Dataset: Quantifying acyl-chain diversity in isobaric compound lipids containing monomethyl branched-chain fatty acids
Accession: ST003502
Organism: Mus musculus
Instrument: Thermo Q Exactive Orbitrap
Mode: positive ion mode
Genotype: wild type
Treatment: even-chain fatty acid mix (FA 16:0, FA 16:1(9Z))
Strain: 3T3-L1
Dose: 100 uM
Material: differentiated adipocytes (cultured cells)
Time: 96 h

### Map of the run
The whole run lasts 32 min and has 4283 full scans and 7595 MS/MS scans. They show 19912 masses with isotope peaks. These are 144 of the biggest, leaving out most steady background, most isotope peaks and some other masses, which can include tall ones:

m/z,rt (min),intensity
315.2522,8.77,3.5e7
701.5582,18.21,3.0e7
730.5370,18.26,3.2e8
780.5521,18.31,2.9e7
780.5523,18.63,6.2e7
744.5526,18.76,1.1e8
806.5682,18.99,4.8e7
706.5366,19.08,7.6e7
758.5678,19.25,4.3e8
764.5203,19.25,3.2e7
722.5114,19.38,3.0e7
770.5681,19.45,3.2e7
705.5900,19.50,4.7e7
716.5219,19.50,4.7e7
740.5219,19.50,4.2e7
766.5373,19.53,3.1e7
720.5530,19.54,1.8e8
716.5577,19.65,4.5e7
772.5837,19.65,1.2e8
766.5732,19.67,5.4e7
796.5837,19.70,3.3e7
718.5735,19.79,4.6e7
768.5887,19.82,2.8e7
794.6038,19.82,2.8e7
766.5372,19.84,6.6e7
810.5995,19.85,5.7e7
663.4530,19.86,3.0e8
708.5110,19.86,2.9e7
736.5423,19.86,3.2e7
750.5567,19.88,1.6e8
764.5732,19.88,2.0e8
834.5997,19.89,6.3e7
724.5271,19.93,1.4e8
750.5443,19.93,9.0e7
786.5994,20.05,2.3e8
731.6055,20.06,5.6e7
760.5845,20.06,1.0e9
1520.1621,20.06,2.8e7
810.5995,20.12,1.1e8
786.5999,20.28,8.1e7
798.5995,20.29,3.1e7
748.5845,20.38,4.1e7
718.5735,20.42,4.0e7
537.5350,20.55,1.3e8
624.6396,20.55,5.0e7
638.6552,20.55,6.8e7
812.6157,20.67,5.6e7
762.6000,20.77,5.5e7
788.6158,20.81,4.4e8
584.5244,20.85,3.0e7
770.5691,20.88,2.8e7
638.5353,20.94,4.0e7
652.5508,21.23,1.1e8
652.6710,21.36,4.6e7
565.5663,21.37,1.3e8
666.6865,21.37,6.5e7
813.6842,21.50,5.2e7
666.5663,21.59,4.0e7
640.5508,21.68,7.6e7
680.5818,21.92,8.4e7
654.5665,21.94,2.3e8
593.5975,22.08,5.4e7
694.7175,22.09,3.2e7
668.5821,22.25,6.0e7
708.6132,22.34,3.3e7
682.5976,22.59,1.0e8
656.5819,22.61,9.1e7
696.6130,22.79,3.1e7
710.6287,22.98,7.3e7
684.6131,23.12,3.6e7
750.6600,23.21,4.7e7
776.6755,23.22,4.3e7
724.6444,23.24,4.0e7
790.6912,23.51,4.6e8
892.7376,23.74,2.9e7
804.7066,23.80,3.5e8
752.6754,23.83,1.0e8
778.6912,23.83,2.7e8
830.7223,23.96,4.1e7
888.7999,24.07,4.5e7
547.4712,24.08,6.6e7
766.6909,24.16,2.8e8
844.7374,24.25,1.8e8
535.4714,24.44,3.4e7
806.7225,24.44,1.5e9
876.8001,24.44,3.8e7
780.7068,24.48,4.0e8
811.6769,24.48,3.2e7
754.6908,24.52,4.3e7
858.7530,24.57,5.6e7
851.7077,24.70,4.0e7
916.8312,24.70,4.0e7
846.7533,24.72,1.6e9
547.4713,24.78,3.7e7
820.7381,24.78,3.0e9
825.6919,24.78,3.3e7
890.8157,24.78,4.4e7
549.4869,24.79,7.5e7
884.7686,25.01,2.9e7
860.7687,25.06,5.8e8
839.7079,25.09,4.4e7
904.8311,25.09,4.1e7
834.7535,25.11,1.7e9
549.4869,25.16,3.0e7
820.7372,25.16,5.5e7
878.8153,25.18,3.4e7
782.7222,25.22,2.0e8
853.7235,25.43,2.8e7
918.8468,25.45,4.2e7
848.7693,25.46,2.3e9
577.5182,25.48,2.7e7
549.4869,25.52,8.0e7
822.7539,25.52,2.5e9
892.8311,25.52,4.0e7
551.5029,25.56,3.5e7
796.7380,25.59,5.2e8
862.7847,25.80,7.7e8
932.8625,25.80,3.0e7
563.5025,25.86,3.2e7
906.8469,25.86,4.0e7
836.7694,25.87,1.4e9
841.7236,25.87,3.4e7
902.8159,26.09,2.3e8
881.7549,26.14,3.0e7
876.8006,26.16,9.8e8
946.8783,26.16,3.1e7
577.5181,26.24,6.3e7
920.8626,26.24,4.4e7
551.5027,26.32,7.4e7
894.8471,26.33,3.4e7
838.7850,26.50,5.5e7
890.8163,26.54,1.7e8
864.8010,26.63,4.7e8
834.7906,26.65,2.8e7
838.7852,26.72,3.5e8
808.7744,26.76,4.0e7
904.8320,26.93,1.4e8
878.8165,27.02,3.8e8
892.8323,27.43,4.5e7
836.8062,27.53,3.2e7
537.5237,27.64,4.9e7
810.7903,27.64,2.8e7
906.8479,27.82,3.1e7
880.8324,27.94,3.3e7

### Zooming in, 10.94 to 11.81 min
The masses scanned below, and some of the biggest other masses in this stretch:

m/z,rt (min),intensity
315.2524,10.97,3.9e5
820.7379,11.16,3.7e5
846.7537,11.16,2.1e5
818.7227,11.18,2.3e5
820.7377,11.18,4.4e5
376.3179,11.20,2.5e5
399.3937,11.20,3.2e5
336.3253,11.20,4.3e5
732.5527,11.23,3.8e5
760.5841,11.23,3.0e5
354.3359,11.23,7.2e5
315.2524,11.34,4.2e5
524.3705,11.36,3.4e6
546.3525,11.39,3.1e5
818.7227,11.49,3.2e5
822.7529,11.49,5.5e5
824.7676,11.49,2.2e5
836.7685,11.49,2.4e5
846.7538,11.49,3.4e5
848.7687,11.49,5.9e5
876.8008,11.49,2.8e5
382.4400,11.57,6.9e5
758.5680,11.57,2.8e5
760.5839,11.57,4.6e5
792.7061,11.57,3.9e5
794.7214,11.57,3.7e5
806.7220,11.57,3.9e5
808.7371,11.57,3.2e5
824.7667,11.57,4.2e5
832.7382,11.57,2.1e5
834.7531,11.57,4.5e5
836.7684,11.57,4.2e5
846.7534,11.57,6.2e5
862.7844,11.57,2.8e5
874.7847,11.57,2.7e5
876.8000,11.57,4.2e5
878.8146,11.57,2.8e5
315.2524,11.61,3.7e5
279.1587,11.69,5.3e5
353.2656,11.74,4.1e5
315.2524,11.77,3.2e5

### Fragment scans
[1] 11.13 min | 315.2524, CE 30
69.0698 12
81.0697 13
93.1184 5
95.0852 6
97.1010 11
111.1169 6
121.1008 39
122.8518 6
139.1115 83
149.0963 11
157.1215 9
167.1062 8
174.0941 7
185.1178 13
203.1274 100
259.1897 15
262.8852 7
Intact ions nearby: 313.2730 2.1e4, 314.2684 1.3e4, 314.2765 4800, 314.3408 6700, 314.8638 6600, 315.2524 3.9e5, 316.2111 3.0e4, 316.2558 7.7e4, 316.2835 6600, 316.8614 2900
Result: Putatively Dibutyl sebacate (C18H34O4, [M+H]+): CCCCOC(=O)CCCCCCCCC(=O)OCCCC No standard was run, so an isomer is possible.
Annotated peaks:
259.1897 = C14H27O4+ (piece *OC(=O)CCCCCCCCC(=O)OCCCC)
203.1274 = C10H19O4+
167.1062 = C10H15O2+
157.1215 = C9H17O2+ (piece *CCCCC(=O)OCCCC)
149.0963 = C10H13O+
139.1115 = C9H15O+
121.1008 = C9H13+
111.1169 = C8H15+
97.1010 = C7H13+
81.0697 = C6H9+
69.0698 = C5H9+

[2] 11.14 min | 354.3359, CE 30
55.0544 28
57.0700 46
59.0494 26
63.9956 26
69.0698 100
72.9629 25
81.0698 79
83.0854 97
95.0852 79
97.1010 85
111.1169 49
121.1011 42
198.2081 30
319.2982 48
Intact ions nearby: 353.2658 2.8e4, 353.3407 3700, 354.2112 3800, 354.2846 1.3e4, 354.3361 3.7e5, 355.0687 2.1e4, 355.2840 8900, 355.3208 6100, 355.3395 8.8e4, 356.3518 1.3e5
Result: Ion formula C22H44NO2+; adduct and structure open.
Annotated peaks:
319.2982 = C22H39O+
121.1011 = C9H13+
111.1169 = C8H15+
97.1010 = C7H13+
95.0852 = C7H11+
83.0854 = C6H11+
81.0698 = C6H9+
69.0698 = C5H9+
59.0494 = C3H7O+
57.0700 = C4H9+
55.0544 = C4H7+

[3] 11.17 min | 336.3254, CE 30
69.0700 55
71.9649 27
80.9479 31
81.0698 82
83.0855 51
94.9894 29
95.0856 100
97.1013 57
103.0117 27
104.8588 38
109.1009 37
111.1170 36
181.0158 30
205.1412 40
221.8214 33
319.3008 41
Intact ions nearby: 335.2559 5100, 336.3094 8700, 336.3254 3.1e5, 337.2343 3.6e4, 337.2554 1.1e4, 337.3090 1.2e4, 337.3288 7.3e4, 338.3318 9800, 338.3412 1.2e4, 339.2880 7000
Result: Ion formula C22H42NO+; adduct and structure open.
Annotated peaks:
111.1170 = C8H15+
109.1009 = C8H13+
97.1013 = C7H13+
95.0856 = C7H11+
83.0855 = C6H11+
81.0698 = C6H9+
69.0700 = C5H9+

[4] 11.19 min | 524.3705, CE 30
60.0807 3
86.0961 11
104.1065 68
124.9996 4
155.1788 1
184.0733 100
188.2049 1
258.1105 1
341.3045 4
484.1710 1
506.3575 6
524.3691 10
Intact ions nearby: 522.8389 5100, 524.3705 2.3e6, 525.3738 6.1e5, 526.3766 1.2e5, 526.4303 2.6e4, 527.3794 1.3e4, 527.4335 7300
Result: Level 3: LPC 18:0 | C26H54NO7P | [M+H]+.
Annotated peaks:
524.3691 = C26H55NO7P+ (precursor)
506.3575 = C26H53NO6P+
341.3045 = C21H41O3+
184.0733 = C5H15NO4P+
104.1065 = C5H14NO+
86.0961 = C5H12N+

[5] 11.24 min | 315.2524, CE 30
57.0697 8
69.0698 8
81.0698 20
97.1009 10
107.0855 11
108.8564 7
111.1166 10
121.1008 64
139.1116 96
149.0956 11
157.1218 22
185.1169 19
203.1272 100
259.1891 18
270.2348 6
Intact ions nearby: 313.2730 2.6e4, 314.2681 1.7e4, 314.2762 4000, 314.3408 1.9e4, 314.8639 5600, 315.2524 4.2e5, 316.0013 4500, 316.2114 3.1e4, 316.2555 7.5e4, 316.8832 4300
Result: Neutral formula C18H34O4 ([M+H]+); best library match Dibutyl sebacate, SMILES CCCCOC(=O)CCCCCCCCC(=O)OCCCC. Stereochemistry is not determined.
Annotated peaks:
259.1891 = C14H27O4+ (piece *OC(=O)CCCCCCCCC(=O)OCCCC)
203.1272 = C10H19O4+
185.1169 = C10H17O3+
157.1218 = C9H17O2+ (piece *CCCCC(=O)OCCCC)
149.0956 = C10H13O+
139.1116 = C9H15O+
121.1008 = C9H13+
111.1166 = C8H15+
107.0855 = C8H11+
97.1009 = C7H13+
81.0698 = C6H9+
69.0698 = C5H9+
57.0697 = C4H9+ (piece *CCCC)

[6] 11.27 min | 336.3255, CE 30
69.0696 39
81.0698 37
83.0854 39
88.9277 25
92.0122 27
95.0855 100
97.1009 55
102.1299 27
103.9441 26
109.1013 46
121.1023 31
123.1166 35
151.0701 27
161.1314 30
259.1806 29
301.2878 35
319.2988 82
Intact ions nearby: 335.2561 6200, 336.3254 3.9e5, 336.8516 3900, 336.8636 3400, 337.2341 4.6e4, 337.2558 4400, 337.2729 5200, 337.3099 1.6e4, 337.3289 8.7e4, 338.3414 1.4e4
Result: Ion formula C22H42NO+; adduct and structure open.
Annotated peaks:
319.2988 = C22H39O+
301.2878 = C22H37+
161.1314 = C12H17+
123.1166 = C9H15+
109.1013 = C8H13+
97.1009 = C7H13+
95.0855 = C7H11+
83.0854 = C6H11+
81.0698 = C6H9+
69.0696 = C5H9+

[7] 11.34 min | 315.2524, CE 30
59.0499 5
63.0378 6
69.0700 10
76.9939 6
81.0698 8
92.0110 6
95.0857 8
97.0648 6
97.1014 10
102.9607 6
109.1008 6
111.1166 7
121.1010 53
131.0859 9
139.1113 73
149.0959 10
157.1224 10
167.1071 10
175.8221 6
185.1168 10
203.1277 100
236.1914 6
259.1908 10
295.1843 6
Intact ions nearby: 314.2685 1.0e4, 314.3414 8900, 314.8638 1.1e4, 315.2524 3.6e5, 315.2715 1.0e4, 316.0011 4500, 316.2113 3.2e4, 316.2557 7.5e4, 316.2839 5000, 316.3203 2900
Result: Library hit: Dibutyl sebacate; C18H34O4; [M+H]+; CCCCOC(=O)CCCCCCCCC(=O)OCCCC.
Annotated peaks:
203.1277 = C10H19O4+
185.1168 = C10H17O3+
167.1071 = C10H15O2+
157.1224 = C9H17O2+ (piece *CCCCC(=O)OCCCC)
149.0959 = C10H13O+
139.1113 = C9H15O+
131.0859 = C10H11+
121.1010 = C9H13+
111.1166 = C8H15+
97.1014 = C7H13+
97.0648 = C6H9O+
95.0857 = C7H11+
81.0698 = C6H9+
69.0700 = C5H9+

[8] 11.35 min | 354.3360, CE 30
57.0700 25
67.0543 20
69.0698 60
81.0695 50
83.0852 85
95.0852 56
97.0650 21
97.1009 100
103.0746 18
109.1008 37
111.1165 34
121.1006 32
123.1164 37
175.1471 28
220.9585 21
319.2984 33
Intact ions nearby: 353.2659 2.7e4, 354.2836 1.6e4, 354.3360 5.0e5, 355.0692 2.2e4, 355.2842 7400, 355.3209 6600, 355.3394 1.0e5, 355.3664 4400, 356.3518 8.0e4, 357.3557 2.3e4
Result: Ion formula C22H44NO2+; adduct and structure open.
Annotated peaks:
319.2984 = C22H39O+
175.1471 = C13H19+
123.1164 = C9H15+
121.1006 = C9H13+
111.1165 = C8H15+
109.1008 = C8H13+
103.0746 = C5H11O2+
97.1009 = C7H13+
97.0650 = C6H9O+
95.0852 = C7H11+
83.0852 = C6H11+
81.0695 = C6H9+
69.0698 = C5H9+
67.0543 = C5H7+
57.0700 = C4H9+

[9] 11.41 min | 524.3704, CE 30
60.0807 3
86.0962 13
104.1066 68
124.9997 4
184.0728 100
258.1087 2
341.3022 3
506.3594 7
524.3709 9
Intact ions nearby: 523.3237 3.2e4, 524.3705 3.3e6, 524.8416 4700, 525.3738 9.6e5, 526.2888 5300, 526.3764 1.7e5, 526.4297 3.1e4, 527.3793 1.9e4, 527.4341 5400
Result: Level 3: LPC 18:0 | C26H54NO7P | [M+H]+.
Annotated peaks:
524.3709 = C26H55NO7P+ (precursor)
506.3594 = C26H53NO6P+
184.0728 = C5H15NO4P+
124.9997 = C2H6O4P+
104.1066 = C5H14NO+
86.0962 = C5H12N+

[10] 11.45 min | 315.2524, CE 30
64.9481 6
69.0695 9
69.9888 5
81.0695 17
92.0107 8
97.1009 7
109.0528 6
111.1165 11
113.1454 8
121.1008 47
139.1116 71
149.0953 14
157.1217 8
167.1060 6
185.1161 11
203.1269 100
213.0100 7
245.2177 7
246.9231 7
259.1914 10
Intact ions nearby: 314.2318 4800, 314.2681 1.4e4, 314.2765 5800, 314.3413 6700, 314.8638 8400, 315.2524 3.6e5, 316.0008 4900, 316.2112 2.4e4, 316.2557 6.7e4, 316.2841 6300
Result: C18H34O4, seen as [M+H]+. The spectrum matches Dibutyl sebacate, CCCCOC(=O)CCCCCCCCC(=O)OCCCC (MSI level 2). Class: Lipids and lipid-like molecules / Fatty Acyls.
Annotated peaks:
203.1269 = C10H19O4+
185.1161 = C10H17O3+
167.1060 = C10H15O2+
157.1217 = C9H17O2+ (piece *CCCCC(=O)OCCCC)
149.0953 = C10H13O+
139.1116 = C9H15O+
121.1008 = C9H13+
111.1165 = C8H15+
97.1009 = C7H13+
81.0695 = C6H9+
69.0695 = C5H9+

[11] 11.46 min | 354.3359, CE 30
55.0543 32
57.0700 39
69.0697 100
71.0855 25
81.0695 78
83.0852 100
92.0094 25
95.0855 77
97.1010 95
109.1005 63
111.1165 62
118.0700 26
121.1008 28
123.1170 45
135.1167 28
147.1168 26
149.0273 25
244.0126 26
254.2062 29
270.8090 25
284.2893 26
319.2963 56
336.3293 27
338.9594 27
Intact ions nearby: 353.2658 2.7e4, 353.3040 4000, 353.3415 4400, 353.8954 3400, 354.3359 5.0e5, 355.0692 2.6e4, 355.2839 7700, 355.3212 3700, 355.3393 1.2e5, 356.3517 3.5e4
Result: Ion formula C22H44NO2+; adduct and structure open.
Annotated peaks:
147.1168 = C11H15+
135.1167 = C10H15+
123.1170 = C9H15+
121.1008 = C9H13+
111.1165 = C8H15+
109.1005 = C8H13+
97.1010 = C7H13+
95.0855 = C7H11+
83.0852 = C6H11+
81.0695 = C6H9+
71.0855 = C5H11+
69.0697 = C5H9+
57.0700 = C4H9+
55.0543 = C4H7+

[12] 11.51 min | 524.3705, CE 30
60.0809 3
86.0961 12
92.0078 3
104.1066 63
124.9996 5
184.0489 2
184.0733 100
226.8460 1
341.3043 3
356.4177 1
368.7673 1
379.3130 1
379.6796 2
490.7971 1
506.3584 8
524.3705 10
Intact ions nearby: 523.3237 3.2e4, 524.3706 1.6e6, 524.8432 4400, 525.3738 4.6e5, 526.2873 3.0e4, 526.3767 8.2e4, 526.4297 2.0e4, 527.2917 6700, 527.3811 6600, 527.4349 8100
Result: Fragments are those of a lysophosphatidylcholine. Mass fits LPC 18:0, C26H54NO7P, as [M+H]+.
Annotated peaks:
524.3705 = C26H55NO7P+ (precursor)
506.3584 = C26H53NO6P+
184.0733 = C5H15NO4P+
124.9996 = C2H6O4P+
104.1066 = C5H14NO+
86.0961 = C5H12N+

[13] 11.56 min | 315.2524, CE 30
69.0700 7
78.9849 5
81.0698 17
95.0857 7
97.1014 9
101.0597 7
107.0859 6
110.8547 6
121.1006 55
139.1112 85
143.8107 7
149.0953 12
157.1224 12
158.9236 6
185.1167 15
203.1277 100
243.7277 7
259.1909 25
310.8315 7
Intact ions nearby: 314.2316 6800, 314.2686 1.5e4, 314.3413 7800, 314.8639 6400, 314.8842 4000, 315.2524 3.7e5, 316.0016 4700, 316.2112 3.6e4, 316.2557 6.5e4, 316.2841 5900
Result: Putatively Dibutyl sebacate (C18H34O4, [M+H]+): CCCCOC(=O)CCCCCCCCC(=O)OCCCC. Compound class: Lipids and lipid-like molecules / Fatty Acyls.
Annotated peaks:
203.1277 = C10H19O4+
185.1167 = C10H17O3+
157.1224 = C9H17O2+ (piece *CCCCC(=O)OCCCC)
149.0953 = C10H13O+
139.1112 = C9H15O+
121.1006 = C9H13+
107.0859 = C8H11+
101.0597 = C5H9O2+ (piece *C(=O)OCCCC)
97.1014 = C7H13+
95.0857 = C7H11+
81.0698 = C6H9+
69.0700 = C5H9+

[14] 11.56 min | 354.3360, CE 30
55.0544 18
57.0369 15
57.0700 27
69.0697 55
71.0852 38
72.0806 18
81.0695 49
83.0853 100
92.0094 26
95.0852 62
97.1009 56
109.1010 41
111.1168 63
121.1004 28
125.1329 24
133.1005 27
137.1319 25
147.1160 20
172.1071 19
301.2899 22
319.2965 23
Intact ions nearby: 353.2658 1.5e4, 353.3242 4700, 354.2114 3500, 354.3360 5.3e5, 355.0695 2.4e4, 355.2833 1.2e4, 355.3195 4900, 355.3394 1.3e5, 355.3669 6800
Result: Ion formula C22H44NO2+; adduct and structure open.
Annotated peaks:
147.1160 = C11H15+
137.1319 = C10H17+
133.1005 = C10H13+
125.1329 = C9H17+
121.1004 = C9H13+
111.1168 = C8H15+
109.1010 = C8H13+
97.1009 = C7H13+
95.0852 = C7H11+
83.0853 = C6H11+
81.0695 = C6H9+
72.0806 = C4H10N+
71.0852 = C5H11+
69.0697 = C5H9+
57.0700 = C4H9+
55.0544 = C4H7+

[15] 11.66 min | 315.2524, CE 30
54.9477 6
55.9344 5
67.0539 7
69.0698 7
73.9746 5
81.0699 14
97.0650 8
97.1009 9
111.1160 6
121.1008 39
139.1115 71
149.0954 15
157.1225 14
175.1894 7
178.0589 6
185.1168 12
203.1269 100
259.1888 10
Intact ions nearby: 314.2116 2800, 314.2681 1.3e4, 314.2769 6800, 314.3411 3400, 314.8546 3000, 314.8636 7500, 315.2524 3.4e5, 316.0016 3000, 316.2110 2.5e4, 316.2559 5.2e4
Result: Putatively Dibutyl sebacate (C18H34O4, [M+H]+): CCCCOC(=O)CCCCCCCCC(=O)OCCCC.
Annotated peaks:
259.1888 = C14H27O4+ (piece *OC(=O)CCCCCCCCC(=O)OCCCC)
203.1269 = C10H19O4+
185.1168 = C10H17O3+
157.1225 = C9H17O2+ (piece *CCCCC(=O)OCCCC)
149.0954 = C10H13O+
139.1115 = C9H15O+
121.1008 = C9H13+
111.1160 = C8H15+
97.1009 = C7H13+
97.0650 = C6H9O+
81.0699 = C6H9+
69.0698 = C5H9+
67.0539 = C5H7+

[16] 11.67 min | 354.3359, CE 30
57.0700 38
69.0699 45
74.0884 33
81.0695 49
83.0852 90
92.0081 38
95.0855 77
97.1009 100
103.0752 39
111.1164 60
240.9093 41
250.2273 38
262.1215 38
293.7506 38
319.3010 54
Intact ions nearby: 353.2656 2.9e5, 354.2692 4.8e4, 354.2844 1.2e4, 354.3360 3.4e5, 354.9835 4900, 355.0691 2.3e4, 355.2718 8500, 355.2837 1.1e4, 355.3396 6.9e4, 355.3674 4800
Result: Ion formula C22H44NO2+; adduct and structure open.
Annotated peaks:
111.1164 = C8H15+
103.0752 = C5H11O2+
97.1009 = C7H13+
95.0855 = C7H11+
83.0852 = C6H11+
81.0695 = C6H9+
69.0699 = C5H9+
57.0700 = C4H9+

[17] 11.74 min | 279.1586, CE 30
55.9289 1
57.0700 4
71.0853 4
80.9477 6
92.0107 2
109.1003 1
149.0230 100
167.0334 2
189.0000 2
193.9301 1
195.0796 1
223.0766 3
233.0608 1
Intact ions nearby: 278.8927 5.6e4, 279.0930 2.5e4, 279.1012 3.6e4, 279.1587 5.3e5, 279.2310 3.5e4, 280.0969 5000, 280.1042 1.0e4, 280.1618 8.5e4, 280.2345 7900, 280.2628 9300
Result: Ion formula C16H23O4+; adduct and structure open. Class: Benzene and substituted derivatives.
Annotated peaks:
149.0230 = C8H5O3+
71.0853 = C5H11+
57.0700 = C4H9+

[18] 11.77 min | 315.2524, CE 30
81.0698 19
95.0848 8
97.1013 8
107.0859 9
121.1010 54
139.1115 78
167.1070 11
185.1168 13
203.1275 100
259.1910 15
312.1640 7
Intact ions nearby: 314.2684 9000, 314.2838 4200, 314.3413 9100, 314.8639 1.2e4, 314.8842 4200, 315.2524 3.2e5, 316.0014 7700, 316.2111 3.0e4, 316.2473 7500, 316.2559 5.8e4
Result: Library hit: Dibutyl sebacate; C18H34O4; [M+H]+; CCCCOC(=O)CCCCCCCCC(=O)OCCCC. Regioisomers cannot be ruled out by MS2.
Annotated peaks:
203.1275 = C10H19O4+
185.1168 = C10H17O3+
167.1070 = C10H15O2+
139.1115 = C9H15O+
121.1010 = C9H13+
107.0859 = C8H11+
97.1013 = C7H13+
81.0698 = C6H9+

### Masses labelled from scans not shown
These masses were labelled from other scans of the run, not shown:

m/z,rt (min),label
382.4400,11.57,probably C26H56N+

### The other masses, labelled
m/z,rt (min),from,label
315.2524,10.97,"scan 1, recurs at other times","putatively Dibutyl sebacate, C18H34O4 [M+H]+, usually a lab contaminant (perhaps background, or a peak's tail)"
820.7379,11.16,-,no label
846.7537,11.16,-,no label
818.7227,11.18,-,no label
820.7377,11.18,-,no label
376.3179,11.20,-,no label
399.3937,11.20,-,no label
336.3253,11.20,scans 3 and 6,C22H42NO+
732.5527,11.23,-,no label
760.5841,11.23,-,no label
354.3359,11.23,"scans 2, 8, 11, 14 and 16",C22H44NO2+
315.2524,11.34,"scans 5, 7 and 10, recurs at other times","putatively Dibutyl sebacate, C18H34O4 [M+H]+, usually a lab contaminant (perhaps background, or a peak's tail)"
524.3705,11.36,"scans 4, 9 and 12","LPC 18:0, C26H54NO7P [M+H]+"
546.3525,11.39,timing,probably [M+Na]+ of the molecule that gives 524.3705 (LPC 18:0)
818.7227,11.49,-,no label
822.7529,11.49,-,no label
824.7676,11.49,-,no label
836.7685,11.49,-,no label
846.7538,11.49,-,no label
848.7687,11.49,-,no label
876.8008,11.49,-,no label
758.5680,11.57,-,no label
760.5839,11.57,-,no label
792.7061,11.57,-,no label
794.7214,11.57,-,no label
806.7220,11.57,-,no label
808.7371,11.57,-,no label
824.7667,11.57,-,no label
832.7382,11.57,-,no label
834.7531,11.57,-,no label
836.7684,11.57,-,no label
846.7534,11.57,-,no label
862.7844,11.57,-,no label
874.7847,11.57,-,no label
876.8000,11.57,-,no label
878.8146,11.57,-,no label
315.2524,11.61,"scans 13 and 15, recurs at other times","putatively Dibutyl sebacate, C18H34O4 [M+H]+, usually a lab contaminant (perhaps background, or a peak's tail)"
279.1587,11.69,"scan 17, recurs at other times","C16H23O4+ (perhaps background, or a peak's tail)"
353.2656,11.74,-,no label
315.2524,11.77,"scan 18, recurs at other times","putatively Dibutyl sebacate, C18H34O4 [M+H]+, usually a lab contaminant (perhaps background, or a peak's tail)"

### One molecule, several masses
- At 11.36 min, 2 masses probably come from one molecule, LPC 18:0 (C26H54NO7P): 524.3705 [M+H]+ and 546.3525 [M+Na]+.